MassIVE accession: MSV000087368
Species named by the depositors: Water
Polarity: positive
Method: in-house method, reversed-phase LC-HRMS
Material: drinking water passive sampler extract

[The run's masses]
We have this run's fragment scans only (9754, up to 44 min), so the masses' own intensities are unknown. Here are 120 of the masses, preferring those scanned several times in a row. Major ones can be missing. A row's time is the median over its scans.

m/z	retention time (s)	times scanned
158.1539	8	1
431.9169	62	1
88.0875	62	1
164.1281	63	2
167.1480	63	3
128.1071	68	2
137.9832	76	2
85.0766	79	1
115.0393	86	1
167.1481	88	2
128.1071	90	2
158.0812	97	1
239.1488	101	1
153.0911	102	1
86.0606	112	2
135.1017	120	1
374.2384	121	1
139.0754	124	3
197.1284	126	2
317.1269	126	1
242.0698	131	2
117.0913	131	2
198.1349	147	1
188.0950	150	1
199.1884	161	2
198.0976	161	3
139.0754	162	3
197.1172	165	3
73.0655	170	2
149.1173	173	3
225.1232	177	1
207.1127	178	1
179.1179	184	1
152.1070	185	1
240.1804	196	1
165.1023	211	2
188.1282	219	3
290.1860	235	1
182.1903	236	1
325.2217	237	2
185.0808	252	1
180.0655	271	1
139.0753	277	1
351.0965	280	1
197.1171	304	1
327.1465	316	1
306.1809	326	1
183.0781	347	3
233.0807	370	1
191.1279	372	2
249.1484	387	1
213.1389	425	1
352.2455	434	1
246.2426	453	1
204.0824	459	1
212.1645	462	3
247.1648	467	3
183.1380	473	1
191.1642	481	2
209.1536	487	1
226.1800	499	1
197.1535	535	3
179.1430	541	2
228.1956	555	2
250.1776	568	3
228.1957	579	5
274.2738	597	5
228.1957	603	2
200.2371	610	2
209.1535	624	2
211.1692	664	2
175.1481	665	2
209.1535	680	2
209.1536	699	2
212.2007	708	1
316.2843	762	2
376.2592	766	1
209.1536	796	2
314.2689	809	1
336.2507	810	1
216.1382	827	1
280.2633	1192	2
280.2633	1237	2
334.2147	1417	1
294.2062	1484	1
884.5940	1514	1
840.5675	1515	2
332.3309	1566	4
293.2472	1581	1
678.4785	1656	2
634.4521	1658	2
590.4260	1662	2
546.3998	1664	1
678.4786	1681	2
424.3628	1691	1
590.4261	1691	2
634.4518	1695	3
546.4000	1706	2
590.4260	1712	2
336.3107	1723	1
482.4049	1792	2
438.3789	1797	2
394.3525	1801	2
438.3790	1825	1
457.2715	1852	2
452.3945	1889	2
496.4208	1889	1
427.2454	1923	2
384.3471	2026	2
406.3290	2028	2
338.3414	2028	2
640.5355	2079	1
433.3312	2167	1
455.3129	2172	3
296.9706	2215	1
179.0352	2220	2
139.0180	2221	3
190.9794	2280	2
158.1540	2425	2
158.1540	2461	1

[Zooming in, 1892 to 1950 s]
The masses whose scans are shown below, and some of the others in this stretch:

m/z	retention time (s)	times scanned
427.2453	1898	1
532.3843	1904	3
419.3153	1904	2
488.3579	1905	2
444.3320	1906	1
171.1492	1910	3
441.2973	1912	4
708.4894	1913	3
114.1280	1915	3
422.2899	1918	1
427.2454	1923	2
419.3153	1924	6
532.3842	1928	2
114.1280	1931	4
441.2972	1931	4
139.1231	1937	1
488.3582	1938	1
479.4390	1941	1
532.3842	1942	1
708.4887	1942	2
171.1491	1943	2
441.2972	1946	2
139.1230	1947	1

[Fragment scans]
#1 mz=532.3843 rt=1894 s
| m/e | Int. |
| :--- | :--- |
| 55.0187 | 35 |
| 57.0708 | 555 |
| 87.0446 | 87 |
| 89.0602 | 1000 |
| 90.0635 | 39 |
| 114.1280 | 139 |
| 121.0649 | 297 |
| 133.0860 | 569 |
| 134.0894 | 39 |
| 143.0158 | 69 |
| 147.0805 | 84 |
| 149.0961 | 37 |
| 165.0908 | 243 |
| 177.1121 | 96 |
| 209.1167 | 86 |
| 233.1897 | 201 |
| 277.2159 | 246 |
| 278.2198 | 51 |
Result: Likely CC(C)(C)CC(C)(C)c1ccc(OCCOCCOCCOCCOCCOCCOCCO)cc1 (C28H50O8, [M+NH4]+).
Candidates for C28H50O8 [M+NH4]+, with the chance of each:
- CC(C)(C)CC(C)(C)c1ccc(OCCOCCOCCOCCOCCOCCOCCO)cc1, p=0.78
- something else, p=0.22

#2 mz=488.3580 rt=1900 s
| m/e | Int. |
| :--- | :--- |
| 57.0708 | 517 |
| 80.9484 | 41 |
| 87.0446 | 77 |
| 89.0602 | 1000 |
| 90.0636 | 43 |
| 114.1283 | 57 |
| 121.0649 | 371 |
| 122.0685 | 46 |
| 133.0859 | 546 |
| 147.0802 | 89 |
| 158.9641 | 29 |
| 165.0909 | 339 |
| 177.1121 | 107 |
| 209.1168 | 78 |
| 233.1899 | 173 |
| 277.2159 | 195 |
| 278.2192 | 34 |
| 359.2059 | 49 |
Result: Likely CC(C)(C)CC(C)(C)c1ccc(OCCOCCOCCOCCOCCOCCO)cc1 (C26H46O7, [M+NH4]+). Class: Benzene and substituted derivatives.
Candidates for C26H46O7 [M+NH4]+, with the chance of each:
- CC(C)(C)CC(C)(C)c1ccc(OCCOCCOCCOCCOCCOCCO)cc1, p=0.77
- something else, p=0.23

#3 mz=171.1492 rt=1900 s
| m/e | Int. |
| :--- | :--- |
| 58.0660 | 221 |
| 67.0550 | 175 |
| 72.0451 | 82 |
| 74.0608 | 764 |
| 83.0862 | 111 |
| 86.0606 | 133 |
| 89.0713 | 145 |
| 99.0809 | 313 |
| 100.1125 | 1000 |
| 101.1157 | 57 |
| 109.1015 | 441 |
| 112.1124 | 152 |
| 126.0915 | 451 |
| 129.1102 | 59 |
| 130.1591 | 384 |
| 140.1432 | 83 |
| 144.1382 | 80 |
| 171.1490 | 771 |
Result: Mass differences fit C2H7N to 126.0915. Assigned ions: 100.1125 C6H14N+, 74.0608 C3H8NO+. C9H19N2O+; most likely C9H18N2O as [M+H]+. No structure assigned.

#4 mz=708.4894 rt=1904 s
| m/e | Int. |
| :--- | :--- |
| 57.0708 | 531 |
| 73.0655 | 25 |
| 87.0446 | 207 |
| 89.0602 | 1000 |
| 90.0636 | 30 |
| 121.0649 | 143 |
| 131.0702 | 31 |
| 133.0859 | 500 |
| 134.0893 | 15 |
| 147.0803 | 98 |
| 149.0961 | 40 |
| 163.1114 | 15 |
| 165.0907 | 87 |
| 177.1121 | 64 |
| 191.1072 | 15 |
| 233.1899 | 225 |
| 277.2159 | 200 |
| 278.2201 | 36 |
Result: Likely Octoxynol-11, CC(C)(C)CC(C)(C)c1ccc(OCCOCCOCCOCCOCCOCCOCCOCCOCCOCCOCCO)cc1 (C36H66O12, [M+NH4]+). Class: Benzene and substituted derivatives.
Candidates for C36H66O12 [M+NH4]+, with the chance of each:
- Octoxynol-11, CC(C)(C)CC(C)(C)c1ccc(OCCOCCOCCOCCOCCOCCOCCOCCOCCOCCOCCO)cc1, p=0.76
- CCCCCCCCc1ccc(OCCOCCOCCOCCOCCOCCOCCOCCOCCOCCOCCO)cc1, p=0.03
- something else, p=0.21

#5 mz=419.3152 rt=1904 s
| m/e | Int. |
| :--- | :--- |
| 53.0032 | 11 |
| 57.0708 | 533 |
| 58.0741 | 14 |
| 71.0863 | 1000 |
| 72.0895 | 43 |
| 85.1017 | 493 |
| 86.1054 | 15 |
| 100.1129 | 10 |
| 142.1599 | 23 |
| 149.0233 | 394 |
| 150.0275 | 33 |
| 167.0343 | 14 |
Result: Assigned ions: 149.0233 C8H5O3+, 85.1017 C6H13+, 71.0863 C5H11+, 57.0708 C4H9+. C26H43O4+; most likely C26H42O4 as [M+H]+. No structure assigned.

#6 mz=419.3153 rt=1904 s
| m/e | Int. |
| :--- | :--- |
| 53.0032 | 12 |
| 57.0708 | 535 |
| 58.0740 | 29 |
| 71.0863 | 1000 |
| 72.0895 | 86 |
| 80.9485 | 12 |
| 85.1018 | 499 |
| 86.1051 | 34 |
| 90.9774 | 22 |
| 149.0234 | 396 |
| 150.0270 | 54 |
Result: C26H43O4+; most likely C26H42O4 as [M+H]+. No structure assigned. Class: Benzene and substituted derivatives.

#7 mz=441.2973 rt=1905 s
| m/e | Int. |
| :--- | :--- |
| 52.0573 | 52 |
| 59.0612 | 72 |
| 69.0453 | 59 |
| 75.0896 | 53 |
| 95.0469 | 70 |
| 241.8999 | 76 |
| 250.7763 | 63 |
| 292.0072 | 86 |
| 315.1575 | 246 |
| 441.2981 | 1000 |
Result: The ion is C26H42NaO4+. A better scan would help confirm this.

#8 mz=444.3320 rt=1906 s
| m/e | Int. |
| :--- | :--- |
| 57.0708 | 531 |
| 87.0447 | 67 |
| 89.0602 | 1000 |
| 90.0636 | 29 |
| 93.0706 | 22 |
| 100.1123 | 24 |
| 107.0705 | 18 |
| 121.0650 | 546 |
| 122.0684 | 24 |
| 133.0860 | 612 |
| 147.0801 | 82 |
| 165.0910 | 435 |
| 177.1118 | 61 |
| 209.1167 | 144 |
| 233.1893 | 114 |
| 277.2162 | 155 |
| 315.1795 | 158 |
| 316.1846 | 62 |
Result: Likely CC(C)(C)CC(C)(C)c1ccc(OCCOCCOCCOCCOCCO)cc1 (C24H42O6, [M+NH4]+).
Candidates for C24H42O6 [M+NH4]+, with the chance of each:
- CC(C)(C)CC(C)(C)c1ccc(OCCOCCOCCOCCOCCO)cc1, p=0.75
- something else, p=0.25

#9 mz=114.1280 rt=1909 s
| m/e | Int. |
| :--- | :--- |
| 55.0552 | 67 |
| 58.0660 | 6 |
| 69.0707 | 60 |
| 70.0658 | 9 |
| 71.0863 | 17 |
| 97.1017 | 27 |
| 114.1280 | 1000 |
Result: Mass differences fit NH3 to 97.1017, C2H7N to 69.0707, C3H9N to 55.0552. Ion formula probably C7H16N+. The call may need more than this one scan.

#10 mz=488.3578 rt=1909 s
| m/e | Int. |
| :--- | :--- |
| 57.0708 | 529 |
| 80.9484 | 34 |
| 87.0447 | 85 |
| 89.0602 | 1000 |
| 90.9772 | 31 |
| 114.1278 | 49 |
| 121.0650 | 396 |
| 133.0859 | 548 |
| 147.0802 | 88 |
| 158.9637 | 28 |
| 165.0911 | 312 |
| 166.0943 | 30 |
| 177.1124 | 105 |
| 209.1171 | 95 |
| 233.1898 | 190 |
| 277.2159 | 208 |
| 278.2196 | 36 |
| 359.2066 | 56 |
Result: Likely CC(C)(C)CC(C)(C)c1ccc(OCCOCCOCCOCCOCCOCCO)cc1 (C26H46O7, [M+NH4]+).
Candidates for C26H46O7 [M+NH4]+, with the chance of each:
- CC(C)(C)CC(C)(C)c1ccc(OCCOCCOCCOCCOCCOCCO)cc1, p=0.77
- something else, p=0.23

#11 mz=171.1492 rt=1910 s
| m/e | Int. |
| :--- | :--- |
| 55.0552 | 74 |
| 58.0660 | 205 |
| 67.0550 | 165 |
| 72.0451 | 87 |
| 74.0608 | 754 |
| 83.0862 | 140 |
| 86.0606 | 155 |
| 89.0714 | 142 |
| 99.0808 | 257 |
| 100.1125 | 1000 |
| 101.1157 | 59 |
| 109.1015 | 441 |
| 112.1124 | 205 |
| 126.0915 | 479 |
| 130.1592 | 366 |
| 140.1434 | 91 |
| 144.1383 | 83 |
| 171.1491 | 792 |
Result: Mass differences fit C2H7N to 126.0915. Peaks explained: 126.0915 C7H12NO+, 109.1015 C8H13+, 100.1125 C6H14N+, 74.0608 C3H8NO+. C9H19N2O+; most likely C9H18N2O as [M+H]+. No structure assigned.

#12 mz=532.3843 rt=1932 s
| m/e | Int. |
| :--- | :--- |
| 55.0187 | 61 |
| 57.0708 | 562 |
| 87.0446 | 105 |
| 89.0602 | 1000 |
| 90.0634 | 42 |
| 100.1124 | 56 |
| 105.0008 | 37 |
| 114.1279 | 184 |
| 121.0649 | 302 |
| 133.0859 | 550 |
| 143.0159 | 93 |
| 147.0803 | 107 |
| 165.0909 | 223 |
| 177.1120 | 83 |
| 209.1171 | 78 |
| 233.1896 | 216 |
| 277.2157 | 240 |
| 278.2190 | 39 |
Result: Likely CC(C)(C)CC(C)(C)c1ccc(OCCOCCOCCOCCOCCOCCOCCO)cc1 (C28H50O8, [M+NH4]+). Class: Benzene and substituted derivatives.
Candidates for C28H50O8 [M+NH4]+, with the chance of each:
- CC(C)(C)CC(C)(C)c1ccc(OCCOCCOCCOCCOCCOCCOCCO)cc1, p=0.77
- something else, p=0.23

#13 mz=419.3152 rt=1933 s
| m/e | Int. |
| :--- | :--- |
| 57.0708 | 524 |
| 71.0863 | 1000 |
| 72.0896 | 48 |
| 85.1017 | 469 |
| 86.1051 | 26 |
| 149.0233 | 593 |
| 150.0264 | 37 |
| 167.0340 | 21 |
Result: C26H43O4+; most likely C26H42O4 as [M+H]+. No structure assigned.

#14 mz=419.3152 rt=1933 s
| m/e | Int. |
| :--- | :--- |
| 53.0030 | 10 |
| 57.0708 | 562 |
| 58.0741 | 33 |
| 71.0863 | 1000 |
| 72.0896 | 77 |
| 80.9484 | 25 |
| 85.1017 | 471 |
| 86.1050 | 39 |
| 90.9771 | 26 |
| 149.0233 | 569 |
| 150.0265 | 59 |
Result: C26H43O4+; most likely C26H42O4 as [M+H]+. No structure assigned.

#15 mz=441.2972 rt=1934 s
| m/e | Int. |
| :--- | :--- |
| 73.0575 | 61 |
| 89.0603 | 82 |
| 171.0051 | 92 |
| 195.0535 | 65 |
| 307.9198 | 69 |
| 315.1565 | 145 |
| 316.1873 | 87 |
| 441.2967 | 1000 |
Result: Ion formula probably C26H42NaO4+.
Candidates for C26H42O4 [M+Na]+, with the chance of each:
- Diisononyl phthalate, CC(C)CCCCCCOC(=O)c1ccccc1C(=O)OCCCCCCC(C)C, p=0.47
- something else, p=0.53

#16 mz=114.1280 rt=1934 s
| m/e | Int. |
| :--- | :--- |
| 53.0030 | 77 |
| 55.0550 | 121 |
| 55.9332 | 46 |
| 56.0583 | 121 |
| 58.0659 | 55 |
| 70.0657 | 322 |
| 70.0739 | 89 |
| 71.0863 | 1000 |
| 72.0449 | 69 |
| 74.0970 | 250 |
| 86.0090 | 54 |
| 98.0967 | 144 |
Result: Mass differences fit C3H9N to 55.0550. Ion formula probably C7H16N+.

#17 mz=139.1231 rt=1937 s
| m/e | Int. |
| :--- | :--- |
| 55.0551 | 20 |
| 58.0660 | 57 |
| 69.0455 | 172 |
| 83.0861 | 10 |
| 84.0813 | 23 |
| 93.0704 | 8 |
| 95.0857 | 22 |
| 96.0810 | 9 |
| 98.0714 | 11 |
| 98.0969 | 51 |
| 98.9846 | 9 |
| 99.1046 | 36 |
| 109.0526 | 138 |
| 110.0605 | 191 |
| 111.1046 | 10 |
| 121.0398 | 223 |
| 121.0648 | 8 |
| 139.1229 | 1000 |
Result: Ion formula probably C8H15N2+. The call may need more than this one scan.

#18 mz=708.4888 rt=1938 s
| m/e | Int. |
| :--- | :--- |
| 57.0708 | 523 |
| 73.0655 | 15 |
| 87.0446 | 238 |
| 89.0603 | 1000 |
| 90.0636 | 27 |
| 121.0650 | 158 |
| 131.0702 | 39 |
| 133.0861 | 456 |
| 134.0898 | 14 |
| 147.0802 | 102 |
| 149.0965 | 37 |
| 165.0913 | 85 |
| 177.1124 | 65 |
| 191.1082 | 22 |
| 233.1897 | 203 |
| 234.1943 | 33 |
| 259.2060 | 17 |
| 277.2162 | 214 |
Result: Likely Octoxynol-11, CC(C)(C)CC(C)(C)c1ccc(OCCOCCOCCOCCOCCOCCOCCOCCOCCOCCOCCO)cc1 (C36H66O12, [M+NH4]+).
Candidates for C36H66O12 [M+NH4]+, with the chance of each:
- Octoxynol-11, CC(C)(C)CC(C)(C)c1ccc(OCCOCCOCCOCCOCCOCCOCCOCCOCCOCCOCCO)cc1, p=0.76
- CCCCCCCCc1ccc(OCCOCCOCCOCCOCCOCCOCCOCCOCCOCCOCCO)cc1, p=0.03
- something else, p=0.21

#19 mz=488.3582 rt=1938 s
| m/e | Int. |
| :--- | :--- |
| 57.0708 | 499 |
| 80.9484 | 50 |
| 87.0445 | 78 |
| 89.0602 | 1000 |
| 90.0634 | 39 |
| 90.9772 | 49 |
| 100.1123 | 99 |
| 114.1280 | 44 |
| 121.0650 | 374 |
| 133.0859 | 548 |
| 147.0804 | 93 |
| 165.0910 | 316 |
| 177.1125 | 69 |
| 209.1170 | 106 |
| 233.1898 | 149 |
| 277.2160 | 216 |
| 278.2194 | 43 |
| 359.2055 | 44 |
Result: Fragment formulas: 233.1898 C16H25O+, 165.0910 C10H13O2+, 121.0650 C8H9O+, 57.0708 C4H9+. Likely CC(C)(C)CC(C)(C)c1ccc(OCCOCCOCCOCCOCCOCCO)cc1 (C26H46O7, [M+NH4]+). Class: Benzene and substituted derivatives.
Candidates for C26H46O7 [M+NH4]+, with the chance of each:
- CC(C)(C)CC(C)(C)c1ccc(OCCOCCOCCOCCOCCOCCO)cc1, p=0.76
- something else, p=0.24

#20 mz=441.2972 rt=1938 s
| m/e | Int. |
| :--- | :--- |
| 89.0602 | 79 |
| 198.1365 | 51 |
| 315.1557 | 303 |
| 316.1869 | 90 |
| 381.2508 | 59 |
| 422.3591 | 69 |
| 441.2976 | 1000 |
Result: The ion is C26H42NaO4+. A better scan would help confirm this.

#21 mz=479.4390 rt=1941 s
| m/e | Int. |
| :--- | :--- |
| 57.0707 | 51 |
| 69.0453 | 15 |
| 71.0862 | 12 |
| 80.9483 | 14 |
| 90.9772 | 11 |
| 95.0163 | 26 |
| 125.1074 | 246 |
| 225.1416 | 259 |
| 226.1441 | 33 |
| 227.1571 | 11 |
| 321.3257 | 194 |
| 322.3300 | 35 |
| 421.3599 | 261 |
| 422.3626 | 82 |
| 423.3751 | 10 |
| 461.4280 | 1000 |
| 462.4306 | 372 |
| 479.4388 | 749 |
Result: Mass differences fit H2O to 461.4280. Low-mass fragments fit 125.1074 C7H13N2+.

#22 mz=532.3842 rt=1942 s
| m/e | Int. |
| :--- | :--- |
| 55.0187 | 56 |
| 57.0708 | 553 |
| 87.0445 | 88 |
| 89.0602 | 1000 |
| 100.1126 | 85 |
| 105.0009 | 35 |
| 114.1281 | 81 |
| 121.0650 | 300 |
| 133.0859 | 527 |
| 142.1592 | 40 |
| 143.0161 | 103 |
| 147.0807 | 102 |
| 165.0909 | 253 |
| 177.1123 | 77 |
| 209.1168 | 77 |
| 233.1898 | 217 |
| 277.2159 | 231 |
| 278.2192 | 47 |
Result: Likely CC(C)(C)CC(C)(C)c1ccc(OCCOCCOCCOCCOCCOCCOCCO)cc1 (C28H50O8, [M+NH4]+).
Candidates for C28H50O8 [M+NH4]+, with the chance of each:
- CC(C)(C)CC(C)(C)c1ccc(OCCOCCOCCOCCOCCOCCOCCO)cc1, p=0.78
- something else, p=0.22

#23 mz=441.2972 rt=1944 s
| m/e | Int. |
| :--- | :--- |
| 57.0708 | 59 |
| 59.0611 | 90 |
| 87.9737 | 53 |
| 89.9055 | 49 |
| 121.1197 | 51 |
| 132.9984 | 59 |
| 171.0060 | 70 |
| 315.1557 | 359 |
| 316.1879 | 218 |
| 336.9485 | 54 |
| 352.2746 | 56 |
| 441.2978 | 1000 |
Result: The ion is C26H42NaO4+. A better scan would help confirm this.

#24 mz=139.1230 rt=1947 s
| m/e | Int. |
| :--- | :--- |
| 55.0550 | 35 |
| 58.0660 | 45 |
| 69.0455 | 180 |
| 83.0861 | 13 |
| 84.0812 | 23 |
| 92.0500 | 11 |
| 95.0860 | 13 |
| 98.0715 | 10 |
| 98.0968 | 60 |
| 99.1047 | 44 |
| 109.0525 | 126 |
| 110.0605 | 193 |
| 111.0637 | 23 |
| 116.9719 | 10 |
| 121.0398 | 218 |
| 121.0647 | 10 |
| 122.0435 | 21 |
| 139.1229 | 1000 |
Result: Ion formula probably C8H15N2+. The call may need more than this one scan.

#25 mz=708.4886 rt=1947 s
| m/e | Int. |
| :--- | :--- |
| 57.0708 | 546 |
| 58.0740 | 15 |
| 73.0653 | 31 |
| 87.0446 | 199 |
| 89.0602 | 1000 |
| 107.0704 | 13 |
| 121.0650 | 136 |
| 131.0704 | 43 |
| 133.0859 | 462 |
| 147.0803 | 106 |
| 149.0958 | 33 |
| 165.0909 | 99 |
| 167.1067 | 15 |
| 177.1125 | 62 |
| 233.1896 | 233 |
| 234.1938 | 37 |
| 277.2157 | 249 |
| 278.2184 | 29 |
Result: Likely Octoxynol-11, CC(C)(C)CC(C)(C)c1ccc(OCCOCCOCCOCCOCCOCCOCCOCCOCCOCCOCCO)cc1 (C36H66O12, [M+NH4]+).
Candidates for C36H66O12 [M+NH4]+, with the chance of each:
- Octoxynol-11, CC(C)(C)CC(C)(C)c1ccc(OCCOCCOCCOCCOCCOCCOCCOCCOCCOCCOCCO)cc1, p=0.76
- CCCCCCCCc1ccc(OCCOCCOCCOCCOCCOCCOCCOCCOCCOCCOCCO)cc1, p=0.03
- something else, p=0.21

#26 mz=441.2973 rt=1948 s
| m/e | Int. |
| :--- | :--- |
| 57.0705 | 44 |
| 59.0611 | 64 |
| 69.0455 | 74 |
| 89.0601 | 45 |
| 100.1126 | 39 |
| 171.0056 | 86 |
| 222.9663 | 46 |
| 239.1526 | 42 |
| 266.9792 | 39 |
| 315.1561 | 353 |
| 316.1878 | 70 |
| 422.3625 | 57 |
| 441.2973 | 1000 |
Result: Peaks explained: 315.1561 C17H24NaO4+, 57.0705 C4H9+. Tentatively Diisononyl phthalate, CC(C)CCCCCCOC(=O)c1ccccc1C(=O)OCCCCCCC(C)C or a related isomer (C26H42O4, [M+Na]+).
Candidates for C26H42O4 [M+Na]+, with the chance of each:
- Diisononyl phthalate, CC(C)CCCCCCOC(=O)c1ccccc1C(=O)OCCCCCCC(C)C, p=0.25
- Dinonyl phthalate, CCCCCCCCCOC(=O)c1ccccc1C(=O)OCCCCCCCCC, p=0.14
- Bis(3,5,5-trimethylhexyl) phthalate, CC(CCOC(=O)c1ccccc1C(=O)OCCC(C)CC(C)(C)C)CC(C)(C)C, p=0.10
- bis(2,4-dimethylheptyl) benzene-1,2-dicarboxylate, CCCC(C)CC(C)COC(=O)c1ccccc1C(=O)OCC(C)CC(C)CCC, p=0.05
- Di(2,6-dimethyl-4-heptyl) phthalate, CC(C)CC(CC(C)C)OC(=O)c1ccccc1C(=O)OC(CC(C)C)CC(C)C, p=0.03
- something else, p=0.43

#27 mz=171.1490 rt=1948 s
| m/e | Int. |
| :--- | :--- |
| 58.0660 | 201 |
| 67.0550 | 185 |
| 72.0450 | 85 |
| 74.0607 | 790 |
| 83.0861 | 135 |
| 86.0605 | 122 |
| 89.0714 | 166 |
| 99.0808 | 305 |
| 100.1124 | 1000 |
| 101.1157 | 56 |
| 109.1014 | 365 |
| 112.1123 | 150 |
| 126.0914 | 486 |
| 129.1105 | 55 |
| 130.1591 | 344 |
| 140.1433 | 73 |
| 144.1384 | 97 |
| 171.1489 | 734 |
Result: Mass differences fit C2H7N to 126.0914. C9H19N2O+; most likely C9H18N2O as [M+H]+. No structure assigned.

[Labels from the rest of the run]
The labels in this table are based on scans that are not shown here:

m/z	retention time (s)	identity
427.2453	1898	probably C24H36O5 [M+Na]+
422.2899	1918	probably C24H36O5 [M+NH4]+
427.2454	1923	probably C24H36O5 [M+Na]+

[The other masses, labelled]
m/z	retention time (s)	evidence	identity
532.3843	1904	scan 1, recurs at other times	likely CC(C)(C)CC(C)(C)c1ccc(OCCOCCOCCOCCOCCOCCOCCO)cc1, C28H50O8 [M+NH4]+, usually a lab contaminant (perhaps background, or a peak's tail)
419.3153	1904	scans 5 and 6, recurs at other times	probably C26H42O4 [M+H]+ (perhaps background, or a peak's tail)
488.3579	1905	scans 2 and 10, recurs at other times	likely CC(C)(C)CC(C)(C)c1ccc(OCCOCCOCCOCCOCCOCCO)cc1, C26H46O7 [M+NH4]+, usually a lab contaminant (perhaps background, or a peak's tail)
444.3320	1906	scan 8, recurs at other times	likely CC(C)(C)CC(C)(C)c1ccc(OCCOCCOCCOCCOCCO)cc1, C24H42O6 [M+NH4]+, usually a lab contaminant (perhaps background, or a peak's tail)
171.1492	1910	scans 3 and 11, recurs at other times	probably C9H18N2O [M+H]+ (perhaps background, or a peak's tail)
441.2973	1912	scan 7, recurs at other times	probably C26H42NaO4+ (perhaps background, or a peak's tail)
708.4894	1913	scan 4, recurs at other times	likely Octoxynol-11, C36H66O12 [M+NH4]+, usually a lab contaminant (perhaps background, or a peak's tail)
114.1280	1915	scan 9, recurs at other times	tentatively C7H16N+ (perhaps background, or a peak's tail)
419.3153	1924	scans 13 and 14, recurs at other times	probably C26H42O4 [M+H]+ (perhaps background, or a peak's tail)
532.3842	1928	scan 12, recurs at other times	likely CC(C)(C)CC(C)(C)c1ccc(OCCOCCOCCOCCOCCOCCOCCO)cc1, C28H50O8 [M+NH4]+, usually a lab contaminant (perhaps background, or a peak's tail)
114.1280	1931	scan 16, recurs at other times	tentatively C7H16N+ (perhaps background, or a peak's tail)
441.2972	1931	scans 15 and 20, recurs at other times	tentatively C26H42NaO4+ (perhaps background, or a peak's tail)
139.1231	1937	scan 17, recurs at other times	tentatively C8H15N2+ (perhaps background, or a peak's tail)
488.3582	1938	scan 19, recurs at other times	likely CC(C)(C)CC(C)(C)c1ccc(OCCOCCOCCOCCOCCOCCO)cc1, C26H46O7 [M+NH4]+, usually a lab contaminant (perhaps background, or a peak's tail)
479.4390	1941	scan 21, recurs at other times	unknown (perhaps background, or a peak's tail)
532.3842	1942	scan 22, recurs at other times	likely CC(C)(C)CC(C)(C)c1ccc(OCCOCCOCCOCCOCCOCCOCCO)cc1, C28H50O8 [M+NH4]+, usually a lab contaminant (perhaps background, or a peak's tail)
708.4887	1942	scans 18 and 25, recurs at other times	likely Octoxynol-11, C36H66O12 [M+NH4]+, usually a lab contaminant (perhaps background, or a peak's tail)
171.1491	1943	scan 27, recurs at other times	probably C9H18N2O [M+H]+ (perhaps background, or a peak's tail)
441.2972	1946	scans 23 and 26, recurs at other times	tentatively Diisononyl phthalate or an isomer, C26H42O4 [M+Na]+, usually a lab contaminant (perhaps background, or a peak's tail)
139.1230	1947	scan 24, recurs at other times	tentatively C8H15N2+ (perhaps background, or a peak's tail)